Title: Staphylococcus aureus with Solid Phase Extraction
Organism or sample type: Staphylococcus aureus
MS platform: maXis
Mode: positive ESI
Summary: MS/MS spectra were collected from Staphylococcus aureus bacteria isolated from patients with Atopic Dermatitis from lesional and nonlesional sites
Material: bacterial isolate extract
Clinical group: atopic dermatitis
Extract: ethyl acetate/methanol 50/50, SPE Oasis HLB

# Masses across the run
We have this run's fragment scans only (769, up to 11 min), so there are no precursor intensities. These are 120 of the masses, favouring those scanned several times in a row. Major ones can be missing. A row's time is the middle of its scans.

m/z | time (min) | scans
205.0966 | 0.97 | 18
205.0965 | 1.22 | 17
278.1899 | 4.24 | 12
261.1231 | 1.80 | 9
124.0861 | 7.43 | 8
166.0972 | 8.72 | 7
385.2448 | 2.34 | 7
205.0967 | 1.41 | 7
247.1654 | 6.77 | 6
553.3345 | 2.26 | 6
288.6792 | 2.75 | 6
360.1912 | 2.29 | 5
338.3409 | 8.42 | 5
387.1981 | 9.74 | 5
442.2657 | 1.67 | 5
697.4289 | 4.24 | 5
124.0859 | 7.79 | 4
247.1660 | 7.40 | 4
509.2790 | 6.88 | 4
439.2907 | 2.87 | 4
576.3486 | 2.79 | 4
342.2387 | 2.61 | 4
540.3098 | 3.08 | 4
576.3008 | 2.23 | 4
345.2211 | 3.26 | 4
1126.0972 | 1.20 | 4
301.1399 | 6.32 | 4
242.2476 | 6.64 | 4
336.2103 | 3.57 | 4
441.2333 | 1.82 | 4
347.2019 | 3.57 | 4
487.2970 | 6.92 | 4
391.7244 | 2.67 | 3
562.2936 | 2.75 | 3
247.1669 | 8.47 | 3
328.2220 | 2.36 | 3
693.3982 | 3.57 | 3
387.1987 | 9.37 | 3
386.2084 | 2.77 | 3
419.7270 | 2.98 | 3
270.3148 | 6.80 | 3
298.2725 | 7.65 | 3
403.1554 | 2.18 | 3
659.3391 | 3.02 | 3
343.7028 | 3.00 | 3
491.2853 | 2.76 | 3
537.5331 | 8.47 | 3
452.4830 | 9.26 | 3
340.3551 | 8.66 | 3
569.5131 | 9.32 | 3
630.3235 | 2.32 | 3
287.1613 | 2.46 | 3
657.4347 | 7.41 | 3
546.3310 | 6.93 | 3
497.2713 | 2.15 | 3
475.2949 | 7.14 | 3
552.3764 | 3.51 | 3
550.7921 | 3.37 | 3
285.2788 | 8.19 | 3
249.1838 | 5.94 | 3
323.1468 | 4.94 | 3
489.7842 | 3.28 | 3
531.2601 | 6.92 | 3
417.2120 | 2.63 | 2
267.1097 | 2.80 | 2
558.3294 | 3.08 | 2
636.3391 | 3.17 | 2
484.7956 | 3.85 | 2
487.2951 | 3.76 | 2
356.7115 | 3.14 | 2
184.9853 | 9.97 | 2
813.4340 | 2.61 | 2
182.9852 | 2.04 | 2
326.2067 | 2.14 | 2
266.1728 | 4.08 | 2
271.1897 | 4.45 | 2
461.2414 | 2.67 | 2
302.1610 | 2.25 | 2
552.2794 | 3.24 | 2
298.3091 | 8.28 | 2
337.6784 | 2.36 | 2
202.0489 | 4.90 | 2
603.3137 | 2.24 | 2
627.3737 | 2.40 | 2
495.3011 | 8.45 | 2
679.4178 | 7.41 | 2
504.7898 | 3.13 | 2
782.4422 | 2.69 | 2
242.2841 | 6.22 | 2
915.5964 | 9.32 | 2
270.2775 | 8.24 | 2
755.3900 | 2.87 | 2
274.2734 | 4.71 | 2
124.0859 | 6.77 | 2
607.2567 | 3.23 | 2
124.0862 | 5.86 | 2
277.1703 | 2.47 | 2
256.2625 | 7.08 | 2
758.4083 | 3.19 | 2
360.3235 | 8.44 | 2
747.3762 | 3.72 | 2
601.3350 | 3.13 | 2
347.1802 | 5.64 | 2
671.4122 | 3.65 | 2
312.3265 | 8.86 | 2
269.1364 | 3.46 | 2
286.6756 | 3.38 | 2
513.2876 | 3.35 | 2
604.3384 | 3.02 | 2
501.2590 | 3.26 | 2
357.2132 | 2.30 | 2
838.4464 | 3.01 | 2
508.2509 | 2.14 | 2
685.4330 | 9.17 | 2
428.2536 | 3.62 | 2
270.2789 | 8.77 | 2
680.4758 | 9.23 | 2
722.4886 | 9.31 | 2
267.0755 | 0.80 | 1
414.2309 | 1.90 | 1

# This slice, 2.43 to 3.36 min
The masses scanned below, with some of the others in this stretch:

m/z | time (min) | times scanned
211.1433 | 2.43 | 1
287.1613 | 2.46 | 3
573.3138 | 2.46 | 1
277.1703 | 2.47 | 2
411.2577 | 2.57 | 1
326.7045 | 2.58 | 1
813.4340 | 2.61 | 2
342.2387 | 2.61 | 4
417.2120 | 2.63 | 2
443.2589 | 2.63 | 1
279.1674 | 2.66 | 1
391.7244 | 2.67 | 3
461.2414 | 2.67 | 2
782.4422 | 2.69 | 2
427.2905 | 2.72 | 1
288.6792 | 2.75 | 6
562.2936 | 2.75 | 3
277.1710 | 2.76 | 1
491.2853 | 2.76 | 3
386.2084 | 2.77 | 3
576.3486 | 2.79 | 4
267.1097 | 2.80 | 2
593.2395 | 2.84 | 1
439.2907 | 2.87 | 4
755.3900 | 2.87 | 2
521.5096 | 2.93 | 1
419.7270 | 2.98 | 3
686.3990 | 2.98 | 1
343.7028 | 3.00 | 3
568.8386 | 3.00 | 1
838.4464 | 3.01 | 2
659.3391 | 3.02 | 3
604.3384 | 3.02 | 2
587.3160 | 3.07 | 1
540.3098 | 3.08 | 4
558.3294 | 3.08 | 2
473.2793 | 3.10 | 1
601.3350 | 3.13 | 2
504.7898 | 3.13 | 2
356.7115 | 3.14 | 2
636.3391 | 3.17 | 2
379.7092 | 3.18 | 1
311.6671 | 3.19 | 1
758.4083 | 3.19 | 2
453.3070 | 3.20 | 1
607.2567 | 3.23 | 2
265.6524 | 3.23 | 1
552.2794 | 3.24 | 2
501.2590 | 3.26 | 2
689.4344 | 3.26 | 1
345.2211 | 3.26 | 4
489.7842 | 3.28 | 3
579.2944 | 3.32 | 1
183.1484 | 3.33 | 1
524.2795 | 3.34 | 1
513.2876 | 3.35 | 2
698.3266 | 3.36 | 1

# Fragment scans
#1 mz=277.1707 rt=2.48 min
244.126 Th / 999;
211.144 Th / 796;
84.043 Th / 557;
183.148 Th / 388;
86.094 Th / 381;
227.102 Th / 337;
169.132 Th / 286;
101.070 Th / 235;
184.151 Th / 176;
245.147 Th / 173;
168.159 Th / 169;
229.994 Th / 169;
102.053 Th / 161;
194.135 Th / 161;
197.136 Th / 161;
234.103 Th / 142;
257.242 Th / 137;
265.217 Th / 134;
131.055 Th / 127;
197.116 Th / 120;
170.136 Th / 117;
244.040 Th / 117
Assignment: By mass alone: 101.070 C4H9N2O+, 86.094 C5H12N+. Often a marker: 86.094 (leucine or isoleucine immonium); isomers are possible.

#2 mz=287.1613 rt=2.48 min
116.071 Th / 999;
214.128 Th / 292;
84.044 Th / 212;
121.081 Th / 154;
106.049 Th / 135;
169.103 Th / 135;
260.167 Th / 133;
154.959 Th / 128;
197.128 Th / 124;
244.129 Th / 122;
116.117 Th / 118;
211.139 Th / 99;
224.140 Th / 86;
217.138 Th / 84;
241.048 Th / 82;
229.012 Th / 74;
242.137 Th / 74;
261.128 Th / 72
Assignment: C13H23N2O5+; most likely C13H22N2O5 as [M+H]+. No structure assigned. This scan alone may not settle the call. Estimated probability 0.72.
Peaks:
- 84.044 = C4H6NO+
- 106.049 = C3H8NO3+
- 116.071 = C5H10NO2+
- 197.128 = C10H17N2O2+ (loss of C3H6O3)
- 242.137 = C12H20NO4+ (loss of CH3NO)

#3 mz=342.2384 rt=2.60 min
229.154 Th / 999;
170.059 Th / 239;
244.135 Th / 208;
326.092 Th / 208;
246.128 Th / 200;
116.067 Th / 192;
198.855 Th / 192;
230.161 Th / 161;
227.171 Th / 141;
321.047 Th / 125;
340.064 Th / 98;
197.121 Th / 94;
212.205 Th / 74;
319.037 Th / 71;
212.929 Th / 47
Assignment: C17H32N3O4+; most likely C17H31N3O4 as [M+H]+. No structure assigned. This scan alone may not settle the call. Estimated probability 0.89.
Peaks:
- 170.059 = C11H8NO+
- 229.154 = C11H21N2O3+
Possible structures for C17H31N3O4 [M+H]+ (probability):
- 0.32 diprotin A, CCC(C)C(N)C(=O)N1CCCC1C(=O)NC(C(=O)O)C(C)CC
- 0.04 Leu-Pro-Ile, CCC(C)C(NC(=O)C1CCCN1C(=O)C(N)CC(C)C)C(=O)O
- 0.03 Ile-Pro-Leu, CCC(C)C(N)C(=O)N1CCCC1C(=O)NC(CC(C)C)C(=O)O
- 0.61 not listed

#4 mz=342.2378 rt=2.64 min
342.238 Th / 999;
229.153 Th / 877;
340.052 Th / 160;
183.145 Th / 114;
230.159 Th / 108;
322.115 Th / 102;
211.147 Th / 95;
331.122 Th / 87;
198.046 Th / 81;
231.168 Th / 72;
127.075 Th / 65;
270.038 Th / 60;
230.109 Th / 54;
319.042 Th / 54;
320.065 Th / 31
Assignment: C17H32N3O4+; most likely C17H31N3O4 as [M+H]+. No structure assigned. This scan alone may not settle the call. Estimated probability 0.88.
Peaks:
- 127.075 = C7H11O2+
- 211.147 = C16H19+
- 229.153 = C11H21N2O3+
- 231.168 = C11H23N2O3+
- 342.238 = C17H32N3O4+ precursor
Possible structures for C17H31N3O4 [M+H]+ (probability):
- 0.32 diprotin A, CCC(C)C(N)C(=O)N1CCCC1C(=O)NC(C(=O)O)C(C)CC
- 0.04 Leu-Pro-Ile, CCC(C)C(NC(=O)C1CCCN1C(=O)C(N)CC(C)C)C(=O)O
- 0.03 Ile-Pro-Leu, CCC(C)C(N)C(=O)N1CCCC1C(=O)NC(CC(C)C)C(=O)O
- 0.61 not listed

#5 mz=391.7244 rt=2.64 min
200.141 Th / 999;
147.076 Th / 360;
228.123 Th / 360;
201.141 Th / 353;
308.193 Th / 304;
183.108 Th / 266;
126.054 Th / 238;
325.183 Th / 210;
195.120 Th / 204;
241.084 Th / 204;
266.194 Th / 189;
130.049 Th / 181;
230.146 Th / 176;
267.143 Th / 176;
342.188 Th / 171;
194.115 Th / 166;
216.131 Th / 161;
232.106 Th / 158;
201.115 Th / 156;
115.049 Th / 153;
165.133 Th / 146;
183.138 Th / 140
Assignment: Unassigned.

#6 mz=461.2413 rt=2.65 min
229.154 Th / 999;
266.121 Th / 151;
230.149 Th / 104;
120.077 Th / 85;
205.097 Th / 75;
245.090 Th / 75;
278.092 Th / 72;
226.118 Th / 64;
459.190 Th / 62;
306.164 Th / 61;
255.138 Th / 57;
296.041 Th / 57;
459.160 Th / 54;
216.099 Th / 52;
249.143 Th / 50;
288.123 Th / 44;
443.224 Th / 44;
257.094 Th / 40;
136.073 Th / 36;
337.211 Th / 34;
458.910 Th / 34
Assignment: C20H37N4O6S+; most likely C20H36N4O6S as [M+H]+. No structure assigned. Estimated probability 0.91. Likely class: Carboxylic acids and derivatives. This scan alone may not settle the call.
Peaks:
- 120.077 = C3H10N3O2+
- 205.097 = C11H13N2O2+
- 226.118 = C10H16N3O3+
- 229.154 = C11H21N2O3+
- 230.149 = C10H20N3O3+
- 266.121 = C14H20NO2S+
- 306.164 = C12H24N3O6+
Possible structures for C20H36N4O6S [M+H]+ (probability):
- 0.11 CCC(C)C(NC(=O)C1CCCN1C(=O)C(CCSC)NC(=O)C(N)C(C)O)C(=O)O (in silico)
- 0.05 CSCCC(NC(=O)C(N)C(C)O)C(=O)N1CCCC1C(=O)NC(CC(C)C)C(=O)O (in silico)
- 0.84 not listed

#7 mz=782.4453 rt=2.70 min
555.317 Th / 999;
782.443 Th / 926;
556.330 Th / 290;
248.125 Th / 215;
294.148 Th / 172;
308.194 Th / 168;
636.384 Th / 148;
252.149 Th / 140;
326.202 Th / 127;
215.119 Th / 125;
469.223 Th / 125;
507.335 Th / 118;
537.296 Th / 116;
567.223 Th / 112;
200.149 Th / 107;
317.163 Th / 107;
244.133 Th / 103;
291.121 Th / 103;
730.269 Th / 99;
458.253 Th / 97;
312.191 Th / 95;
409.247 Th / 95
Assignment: Ion formula probably C35H60N9O11+. This scan alone may not settle the call. Estimated probability 0.70.
Peaks:
- 200.149 = C8H18N5O+
- 567.223 = C25H35N4O11+
- 782.443 = C35H60N9O11+ precursor
Possible structures for C35H59N9O11 [M+H]+ (probability):
- 0.16 CCC(C)C(NC(=O)C(N)CC(N)=O)C(=O)N1CCCC1C(=O)N1CCCC1C(=O)NC(CC(C)C)C(=O)NC(C(=O)NC(CCC(N)=O)C(=O)O)C(C)O
- 0.84 not listed

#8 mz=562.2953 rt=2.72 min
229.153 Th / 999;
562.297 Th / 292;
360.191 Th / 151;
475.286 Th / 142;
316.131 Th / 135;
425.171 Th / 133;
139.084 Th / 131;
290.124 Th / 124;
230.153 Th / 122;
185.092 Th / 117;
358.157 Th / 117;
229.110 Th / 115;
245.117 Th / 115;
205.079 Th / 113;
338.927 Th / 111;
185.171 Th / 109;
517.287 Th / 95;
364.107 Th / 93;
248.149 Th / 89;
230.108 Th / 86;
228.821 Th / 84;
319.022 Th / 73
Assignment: C24H44N5O8S+; most likely C24H43N5O8S as [M+H]+. No structure assigned. This scan alone may not settle the call. Estimated probability 0.72.
Peaks:
- 185.092 = C8H13N2O3+
- 229.110 = C9H17N4OS+
- 229.153 = C11H21N2O3+
- 230.153 = C15H20NO+
- 316.131 = C13H22N3O4S+
- 319.022 = C10H11N2O8S+
- 358.157 = C15H24N3O7+
- 364.107 = C14H22NO8S+
- 425.171 = C15H29N4O8S+
- 475.286 = C23H43N2O6S+ (loss of CHN3O2)

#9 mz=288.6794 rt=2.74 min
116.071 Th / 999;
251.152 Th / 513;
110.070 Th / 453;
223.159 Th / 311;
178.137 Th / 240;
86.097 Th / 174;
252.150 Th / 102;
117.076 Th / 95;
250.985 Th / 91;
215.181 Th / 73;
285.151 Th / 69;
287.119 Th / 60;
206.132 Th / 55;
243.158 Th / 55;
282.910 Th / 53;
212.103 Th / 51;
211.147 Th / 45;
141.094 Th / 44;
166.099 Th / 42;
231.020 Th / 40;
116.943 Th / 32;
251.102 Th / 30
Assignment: By mass alone: 86.097 C5H12N+. Often a marker: 86.097 (leucine or isoleucine immonium); isomers are possible.

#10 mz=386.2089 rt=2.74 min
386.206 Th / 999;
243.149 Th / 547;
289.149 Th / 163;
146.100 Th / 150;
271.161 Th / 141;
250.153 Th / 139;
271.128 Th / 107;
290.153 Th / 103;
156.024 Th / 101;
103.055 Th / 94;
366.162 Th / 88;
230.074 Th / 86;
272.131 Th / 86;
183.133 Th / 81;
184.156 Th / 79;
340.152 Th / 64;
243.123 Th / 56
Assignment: Mass differences fit C8H13NO5 to 183.133. Ranked ion formulas (unconfirmed): C18H32N3O4S+ 0.09.

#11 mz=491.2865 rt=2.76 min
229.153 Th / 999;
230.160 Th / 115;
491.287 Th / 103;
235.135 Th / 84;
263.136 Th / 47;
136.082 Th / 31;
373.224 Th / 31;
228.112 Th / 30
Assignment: Tentatively tyrosyl-l-valyl-l-prolyl-l-leucine, CC(C)CC(NC(=O)C1CCCN1C(=O)C(NC(=O)C(N)Cc1ccc(O)cc1)C(C)C)C(=O)O or a related isomer (C25H38N4O6, [M+H]+). Estimated probability 0.50.
Peaks:
- 229.153 = C11H21N2O3+
- 491.287 = C25H39N4O6+ precursor
Possible structures for C25H38N4O6 [M+H]+ (probability):
- 0.28 tyrosyl-l-valyl-l-prolyl-l-leucine, CC(C)CC(NC(=O)C1CCCN1C(=O)C(NC(=O)C(N)Cc1ccc(O)cc1)C(C)C)C(=O)O
- 0.07 CCC(C)C(NC(=O)C1CCCN1C(=O)C(NC(=O)C(N)Cc1ccc(O)cc1)C(C)C)C(=O)O (in silico)
- 0.65 not listed

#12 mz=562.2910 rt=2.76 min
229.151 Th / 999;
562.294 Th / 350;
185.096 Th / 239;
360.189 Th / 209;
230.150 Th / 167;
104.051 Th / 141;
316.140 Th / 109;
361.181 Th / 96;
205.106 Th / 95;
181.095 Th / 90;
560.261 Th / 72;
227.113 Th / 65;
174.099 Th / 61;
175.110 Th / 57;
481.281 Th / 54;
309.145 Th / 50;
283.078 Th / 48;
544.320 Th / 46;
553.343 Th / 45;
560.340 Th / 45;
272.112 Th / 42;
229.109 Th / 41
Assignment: C24H44N5O8S+; most likely C24H43N5O8S as [M+H]+. No structure assigned. This scan alone may not settle the call. Estimated probability 0.85.
Peaks:
- 174.099 = C5H12N5O2+
- 185.096 = C13H13O+
- 230.150 = C10H20N3O3+
- 562.294 = C24H44N5O8S+ precursor

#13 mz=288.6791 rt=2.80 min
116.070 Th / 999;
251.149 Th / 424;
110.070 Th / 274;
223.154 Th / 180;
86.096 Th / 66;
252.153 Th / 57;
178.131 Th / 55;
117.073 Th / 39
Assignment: By mass alone: 86.096 C5H12N+.

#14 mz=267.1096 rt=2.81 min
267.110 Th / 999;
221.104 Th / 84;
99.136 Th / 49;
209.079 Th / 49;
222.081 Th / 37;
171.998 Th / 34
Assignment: [M+H]+ of C16H14N2O2, probably Miroprofen, CC(C(=O)O)c1ccc(-c2cn3ccccc3n2)cc1.

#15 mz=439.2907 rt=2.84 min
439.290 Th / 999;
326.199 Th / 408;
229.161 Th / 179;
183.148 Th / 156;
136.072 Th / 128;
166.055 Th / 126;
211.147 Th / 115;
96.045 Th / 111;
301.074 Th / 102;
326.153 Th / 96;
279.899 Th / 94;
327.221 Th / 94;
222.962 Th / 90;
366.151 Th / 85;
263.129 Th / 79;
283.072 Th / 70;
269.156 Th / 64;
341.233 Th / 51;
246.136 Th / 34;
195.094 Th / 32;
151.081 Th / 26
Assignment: C22H39N4O5+; most likely C22H38N4O5 as [M+H]+. No structure assigned. Estimated probability 0.92. Likely class: Polypeptides. This scan alone may not settle the call.
Peaks:
- 96.045 = C5H6NO+
- 136.072 = C3H10N3O3+
- 183.148 = C10H19N2O+
- 211.147 = C16H19+
- 263.129 = C15H19O4+
- 439.290 = C22H39N4O5+ precursor

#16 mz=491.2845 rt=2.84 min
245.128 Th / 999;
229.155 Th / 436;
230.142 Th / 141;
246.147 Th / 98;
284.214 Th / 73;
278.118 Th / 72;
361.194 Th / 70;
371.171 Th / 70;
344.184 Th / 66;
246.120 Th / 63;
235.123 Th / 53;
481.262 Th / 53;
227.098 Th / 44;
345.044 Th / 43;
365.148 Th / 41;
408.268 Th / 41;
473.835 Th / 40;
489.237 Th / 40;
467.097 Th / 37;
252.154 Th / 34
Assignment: C25H39N4O6+; most likely C25H38N4O6 as [M+H]+. No structure assigned. This scan alone may not settle the call. Estimated probability 0.92.
Peaks:
- 227.098 = C5H15N4O6+
- 235.123 = C16H15N2+
- 245.128 = C14H17N2O2+
- 284.214 = C18H26N3+
- 361.194 = C23H25N2O2+
- 365.148 = C16H21N4O6+
- 408.268 = C23H38NO5+ (loss of C2HN3O)
Possible structures for C25H38N4O6 [M+H]+ (probability):
- 0.25 tyrosyl-l-valyl-l-prolyl-l-leucine, CC(C)CC(NC(=O)C1CCCN1C(=O)C(NC(=O)C(N)Cc1ccc(O)cc1)C(C)C)C(=O)O
- 0.06 CCC(C)C(NC(=O)C1CCCN1C(=O)C(NC(=O)C(N)Cc1ccc(O)cc1)C(C)C)C(=O)O (in silico)
- 0.69 not listed

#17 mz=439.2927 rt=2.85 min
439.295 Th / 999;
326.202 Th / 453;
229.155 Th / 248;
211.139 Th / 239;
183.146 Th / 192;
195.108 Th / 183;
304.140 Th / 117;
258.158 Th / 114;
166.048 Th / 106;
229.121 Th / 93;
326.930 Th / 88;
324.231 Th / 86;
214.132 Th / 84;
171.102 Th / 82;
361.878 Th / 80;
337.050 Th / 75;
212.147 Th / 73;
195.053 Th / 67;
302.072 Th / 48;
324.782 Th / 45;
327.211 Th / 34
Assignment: C22H39N4O5+; most likely C22H38N4O5 as [M+H]+. No structure assigned. Estimated probability 0.88. Likely class: Polypeptides. This scan alone may not settle the call.
Peaks:
- 171.102 = C9H15O3+
- 195.053 = C12H7N2O+
- 195.108 = C5H15N4O4+
- 211.139 = C6H19N4O4+
- 214.132 = C13H16N3+
- 229.121 = C15H17O2+
- 439.295 = C22H39N4O5+ precursor

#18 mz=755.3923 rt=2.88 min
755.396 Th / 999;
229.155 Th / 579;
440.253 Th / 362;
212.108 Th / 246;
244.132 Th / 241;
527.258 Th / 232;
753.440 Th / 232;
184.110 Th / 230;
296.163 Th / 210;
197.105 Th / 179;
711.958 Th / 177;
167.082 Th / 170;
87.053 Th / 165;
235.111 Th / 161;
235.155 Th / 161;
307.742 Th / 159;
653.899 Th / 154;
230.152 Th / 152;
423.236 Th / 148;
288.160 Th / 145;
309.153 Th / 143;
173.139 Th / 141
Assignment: C33H55N8O12+; most likely C33H54N8O12 as [M+H]+. No structure assigned. This scan alone may not settle the call. Estimated probability 0.82.
Peaks:
- 167.082 = C8H11N2O2+
- 173.139 = C7H17N4O+
- 184.110 = C13H14N+
- 197.105 = C13H13N2+
- 229.155 = C11H21N2O3+
- 230.152 = C15H20NO+
- 755.396 = C33H55N8O12+ precursor

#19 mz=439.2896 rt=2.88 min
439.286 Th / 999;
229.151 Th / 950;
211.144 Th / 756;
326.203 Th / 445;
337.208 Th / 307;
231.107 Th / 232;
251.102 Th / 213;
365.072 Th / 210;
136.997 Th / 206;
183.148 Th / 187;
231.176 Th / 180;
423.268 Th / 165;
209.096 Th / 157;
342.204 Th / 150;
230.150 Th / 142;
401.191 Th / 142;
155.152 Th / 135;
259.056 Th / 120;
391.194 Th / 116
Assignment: C22H39N4O5+; most likely C22H38N4O5 as [M+H]+. No structure assigned. Estimated probability 0.93. Likely class: Polypeptides. This scan alone may not settle the call.
Peaks:
- 183.148 = C10H19N2O+
- 209.096 = C15H13O+
- 211.144 = C11H19N2O2+
- 230.150 = C10H20N3O3+
- 231.107 = C8H15N4O4+
- 231.176 = C16H23O+
- 251.102 = C12H15N2O4+
- 326.203 = C16H28N3O4+
- 337.208 = C18H29N2O4+
- 439.286 = C22H39N4O5+ precursor

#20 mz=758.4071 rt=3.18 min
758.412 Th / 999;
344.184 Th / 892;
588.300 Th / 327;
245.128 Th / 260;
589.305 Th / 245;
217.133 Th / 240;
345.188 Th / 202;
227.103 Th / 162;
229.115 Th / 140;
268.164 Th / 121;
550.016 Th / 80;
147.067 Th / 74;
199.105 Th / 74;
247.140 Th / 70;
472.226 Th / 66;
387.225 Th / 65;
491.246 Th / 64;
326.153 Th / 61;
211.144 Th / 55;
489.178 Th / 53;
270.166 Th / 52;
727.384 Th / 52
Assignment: C37H56N7O10+; most likely C37H55N7O10 as [M+H]+. No structure assigned. Estimated probability 0.83.
Peaks:
- 147.067 = C7H7N4+
- 211.144 = C11H19N2O2+
- 217.133 = C13H17N2O+
- 245.128 = C14H17N2O2+
- 247.140 = C9H19N4O4+
- 268.164 = C13H22N3O3+
- 489.178 = C25H29O10+
- 589.305 = C31H45N2O9+
- 758.412 = C37H56N7O10+ precursor
Possible structures for C37H55N7O10 [M+H]+ (probability):
- 0.22 CC(NC(=O)C(N)C(C)C)C(=O)N1CCCC1C(=O)NC(Cc1ccccc1)C(=O)N1CCCC1C(=O)NC(CCC(=O)O)C(=O)NC(C(=O)O)C(C)C (in silico)
- 0.78 not listed

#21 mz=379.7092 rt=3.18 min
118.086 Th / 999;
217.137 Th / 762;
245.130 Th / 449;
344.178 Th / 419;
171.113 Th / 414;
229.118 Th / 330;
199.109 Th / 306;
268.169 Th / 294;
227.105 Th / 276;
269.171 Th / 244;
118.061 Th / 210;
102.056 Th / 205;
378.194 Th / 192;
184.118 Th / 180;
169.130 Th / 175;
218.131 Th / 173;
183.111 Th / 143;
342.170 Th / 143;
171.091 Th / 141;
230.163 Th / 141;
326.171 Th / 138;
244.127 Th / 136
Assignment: By mass alone: 118.086 C5H12NO2+, 102.056 C4H8NO2+.

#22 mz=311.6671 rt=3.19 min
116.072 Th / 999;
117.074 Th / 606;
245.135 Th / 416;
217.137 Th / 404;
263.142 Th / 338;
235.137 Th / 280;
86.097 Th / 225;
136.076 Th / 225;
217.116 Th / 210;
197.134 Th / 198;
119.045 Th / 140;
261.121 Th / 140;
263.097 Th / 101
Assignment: By mass alone: 86.097 C5H12N+. Often a marker: 86.097 (leucine or isoleucine immonium); isomers are possible.

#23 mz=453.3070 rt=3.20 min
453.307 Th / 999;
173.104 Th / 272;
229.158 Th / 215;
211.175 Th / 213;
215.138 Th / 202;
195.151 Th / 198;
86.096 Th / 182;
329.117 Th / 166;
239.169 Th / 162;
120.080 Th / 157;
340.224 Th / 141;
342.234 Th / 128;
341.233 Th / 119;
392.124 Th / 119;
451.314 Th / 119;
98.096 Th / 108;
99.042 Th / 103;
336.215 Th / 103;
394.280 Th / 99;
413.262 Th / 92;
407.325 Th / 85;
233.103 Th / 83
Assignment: By mass alone: 98.096 C6H12N+, 86.096 C5H12N+. Often a marker: 86.096 (leucine or isoleucine immonium); isomers are possible.

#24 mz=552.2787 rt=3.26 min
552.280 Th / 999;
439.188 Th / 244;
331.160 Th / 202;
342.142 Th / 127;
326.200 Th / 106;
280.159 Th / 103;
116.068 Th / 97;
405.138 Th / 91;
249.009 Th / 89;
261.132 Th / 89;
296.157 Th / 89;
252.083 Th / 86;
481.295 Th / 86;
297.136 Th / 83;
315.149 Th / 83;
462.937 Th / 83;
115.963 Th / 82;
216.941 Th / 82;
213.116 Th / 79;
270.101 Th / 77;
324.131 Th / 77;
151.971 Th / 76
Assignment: C27H39N5NaO6+; most likely C27H39N5O6 as [M+Na]+. No structure assigned. This scan alone may not settle the call. Estimated probability 0.78.
Peaks:
- 213.116 = C5H17N4O5+
- 249.009 = C8H6N2NaO6+
- 315.149 = C12H24N2NaO6+
- 405.138 = C21H22N2NaO5+
- 439.188 = C24H27N2O6+
- 552.280 = C27H39N5NaO6+ precursor
Possible structures for C27H39N5O6 [M+Na]+ (probability):
- 0.35 CCC(C)C(NC(=O)C1CCCN1C(=O)C(Cc1ccccc1)NC(=O)C1CCCN1C(=O)CN)C(=O)O
- 0.08 CC(C)CC(NC(=O)C1CCCN1C(=O)C(Cc1ccccc1)NC(=O)C1CCCN1C(=O)CN)C(=O)O
- 0.57 not listed

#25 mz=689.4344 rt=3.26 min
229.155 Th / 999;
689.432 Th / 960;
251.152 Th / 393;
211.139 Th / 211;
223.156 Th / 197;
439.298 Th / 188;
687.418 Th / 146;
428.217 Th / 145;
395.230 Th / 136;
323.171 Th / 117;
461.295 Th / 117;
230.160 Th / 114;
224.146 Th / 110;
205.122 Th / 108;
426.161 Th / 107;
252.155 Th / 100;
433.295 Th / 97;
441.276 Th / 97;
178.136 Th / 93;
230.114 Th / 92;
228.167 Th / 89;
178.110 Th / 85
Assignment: C34H57N8O7+; most likely C34H56N8O7 as [M+H]+. No structure assigned. This scan alone may not settle the call. Estimated probability 0.90.
Peaks:
- 205.122 = C13H17O2+
- 689.432 = C34H57N8O7+ precursor
Possible structures for C34H56N8O7 [M+H]+ (probability):
- 0.25 CC(C)CC(NC(=O)C1CCCN1C(=O)C(CC(C)C)NC(=O)C1CCCN1C(=O)C(CC(C)C)NC(=O)C(N)Cc1cnc[nH]1)C(=O)O
- 0.75 not listed

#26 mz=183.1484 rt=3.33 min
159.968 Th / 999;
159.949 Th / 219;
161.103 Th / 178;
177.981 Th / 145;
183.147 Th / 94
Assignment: Ion formula probably C10H19N2O+. This scan alone may not settle the call. Some main peaks are unassigned, so the spectrum may be mixed.

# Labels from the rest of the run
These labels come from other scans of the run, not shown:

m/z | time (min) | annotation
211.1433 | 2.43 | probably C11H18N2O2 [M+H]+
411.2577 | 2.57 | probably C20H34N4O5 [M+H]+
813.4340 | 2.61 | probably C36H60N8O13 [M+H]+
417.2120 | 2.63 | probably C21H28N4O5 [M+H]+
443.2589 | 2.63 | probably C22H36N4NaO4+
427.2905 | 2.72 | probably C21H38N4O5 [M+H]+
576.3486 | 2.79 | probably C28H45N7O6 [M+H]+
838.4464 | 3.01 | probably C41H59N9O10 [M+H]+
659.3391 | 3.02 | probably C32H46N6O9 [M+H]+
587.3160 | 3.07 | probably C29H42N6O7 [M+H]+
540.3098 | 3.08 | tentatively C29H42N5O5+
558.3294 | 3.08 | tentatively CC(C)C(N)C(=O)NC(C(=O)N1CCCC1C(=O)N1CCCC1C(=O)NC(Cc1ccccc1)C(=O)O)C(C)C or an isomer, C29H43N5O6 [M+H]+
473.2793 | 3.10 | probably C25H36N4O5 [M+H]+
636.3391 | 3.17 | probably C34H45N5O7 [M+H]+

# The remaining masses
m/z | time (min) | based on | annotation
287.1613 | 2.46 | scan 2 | probably C13H22N2O5 [M+H]+
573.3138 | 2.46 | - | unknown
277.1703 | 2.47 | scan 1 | unknown
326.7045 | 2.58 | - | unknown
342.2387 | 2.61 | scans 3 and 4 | probably C17H31N3O4 [M+H]+
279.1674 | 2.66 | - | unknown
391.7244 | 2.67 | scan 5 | unknown
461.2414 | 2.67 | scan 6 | probably C20H36N4O6S [M+H]+
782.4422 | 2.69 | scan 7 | tentatively C35H60N9O11+
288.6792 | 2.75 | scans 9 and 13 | unknown
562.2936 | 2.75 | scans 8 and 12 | probably C24H43N5O8S [M+H]+
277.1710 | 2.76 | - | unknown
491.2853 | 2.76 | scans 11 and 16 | tentatively tyrosyl-l-valyl-l-prolyl-l-leucine or an isomer, C25H38N4O6 [M+H]+
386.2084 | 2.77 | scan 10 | unknown
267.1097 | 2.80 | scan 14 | likely Miroprofen, C16H14N2O2 [M+H]+
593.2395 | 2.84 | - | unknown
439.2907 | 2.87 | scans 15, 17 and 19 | probably C22H38N4O5 [M+H]+
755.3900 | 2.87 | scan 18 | probably C33H54N8O12 [M+H]+
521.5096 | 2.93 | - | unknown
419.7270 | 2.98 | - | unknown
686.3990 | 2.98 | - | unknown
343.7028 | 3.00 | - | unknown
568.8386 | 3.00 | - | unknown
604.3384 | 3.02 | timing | probably [M+NH4]+ of the molecule that gives 587.3160 (C29H42N6O7)
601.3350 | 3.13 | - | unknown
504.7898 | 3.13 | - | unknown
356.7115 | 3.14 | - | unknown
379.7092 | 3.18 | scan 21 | unknown
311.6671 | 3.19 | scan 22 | unknown
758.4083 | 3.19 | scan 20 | probably C37H55N7O10 [M+H]+
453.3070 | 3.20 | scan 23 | unknown
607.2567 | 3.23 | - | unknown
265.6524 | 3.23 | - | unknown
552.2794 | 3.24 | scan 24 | probably C27H39N5O6 [M+Na]+
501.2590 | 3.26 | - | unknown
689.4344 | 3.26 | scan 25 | probably C34H56N8O7 [M+H]+
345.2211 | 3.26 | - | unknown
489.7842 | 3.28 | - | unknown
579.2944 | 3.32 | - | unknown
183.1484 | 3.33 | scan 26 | tentatively C10H19N2O+ (the spectrum may be mixed)
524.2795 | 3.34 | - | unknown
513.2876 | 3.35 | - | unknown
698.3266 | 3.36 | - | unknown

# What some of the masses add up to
- At 3.07 min, 2 masses probably come from one molecule, C29H42N6O7: 587.3160 [M+H]+ and 604.3384 [M+NH4]+.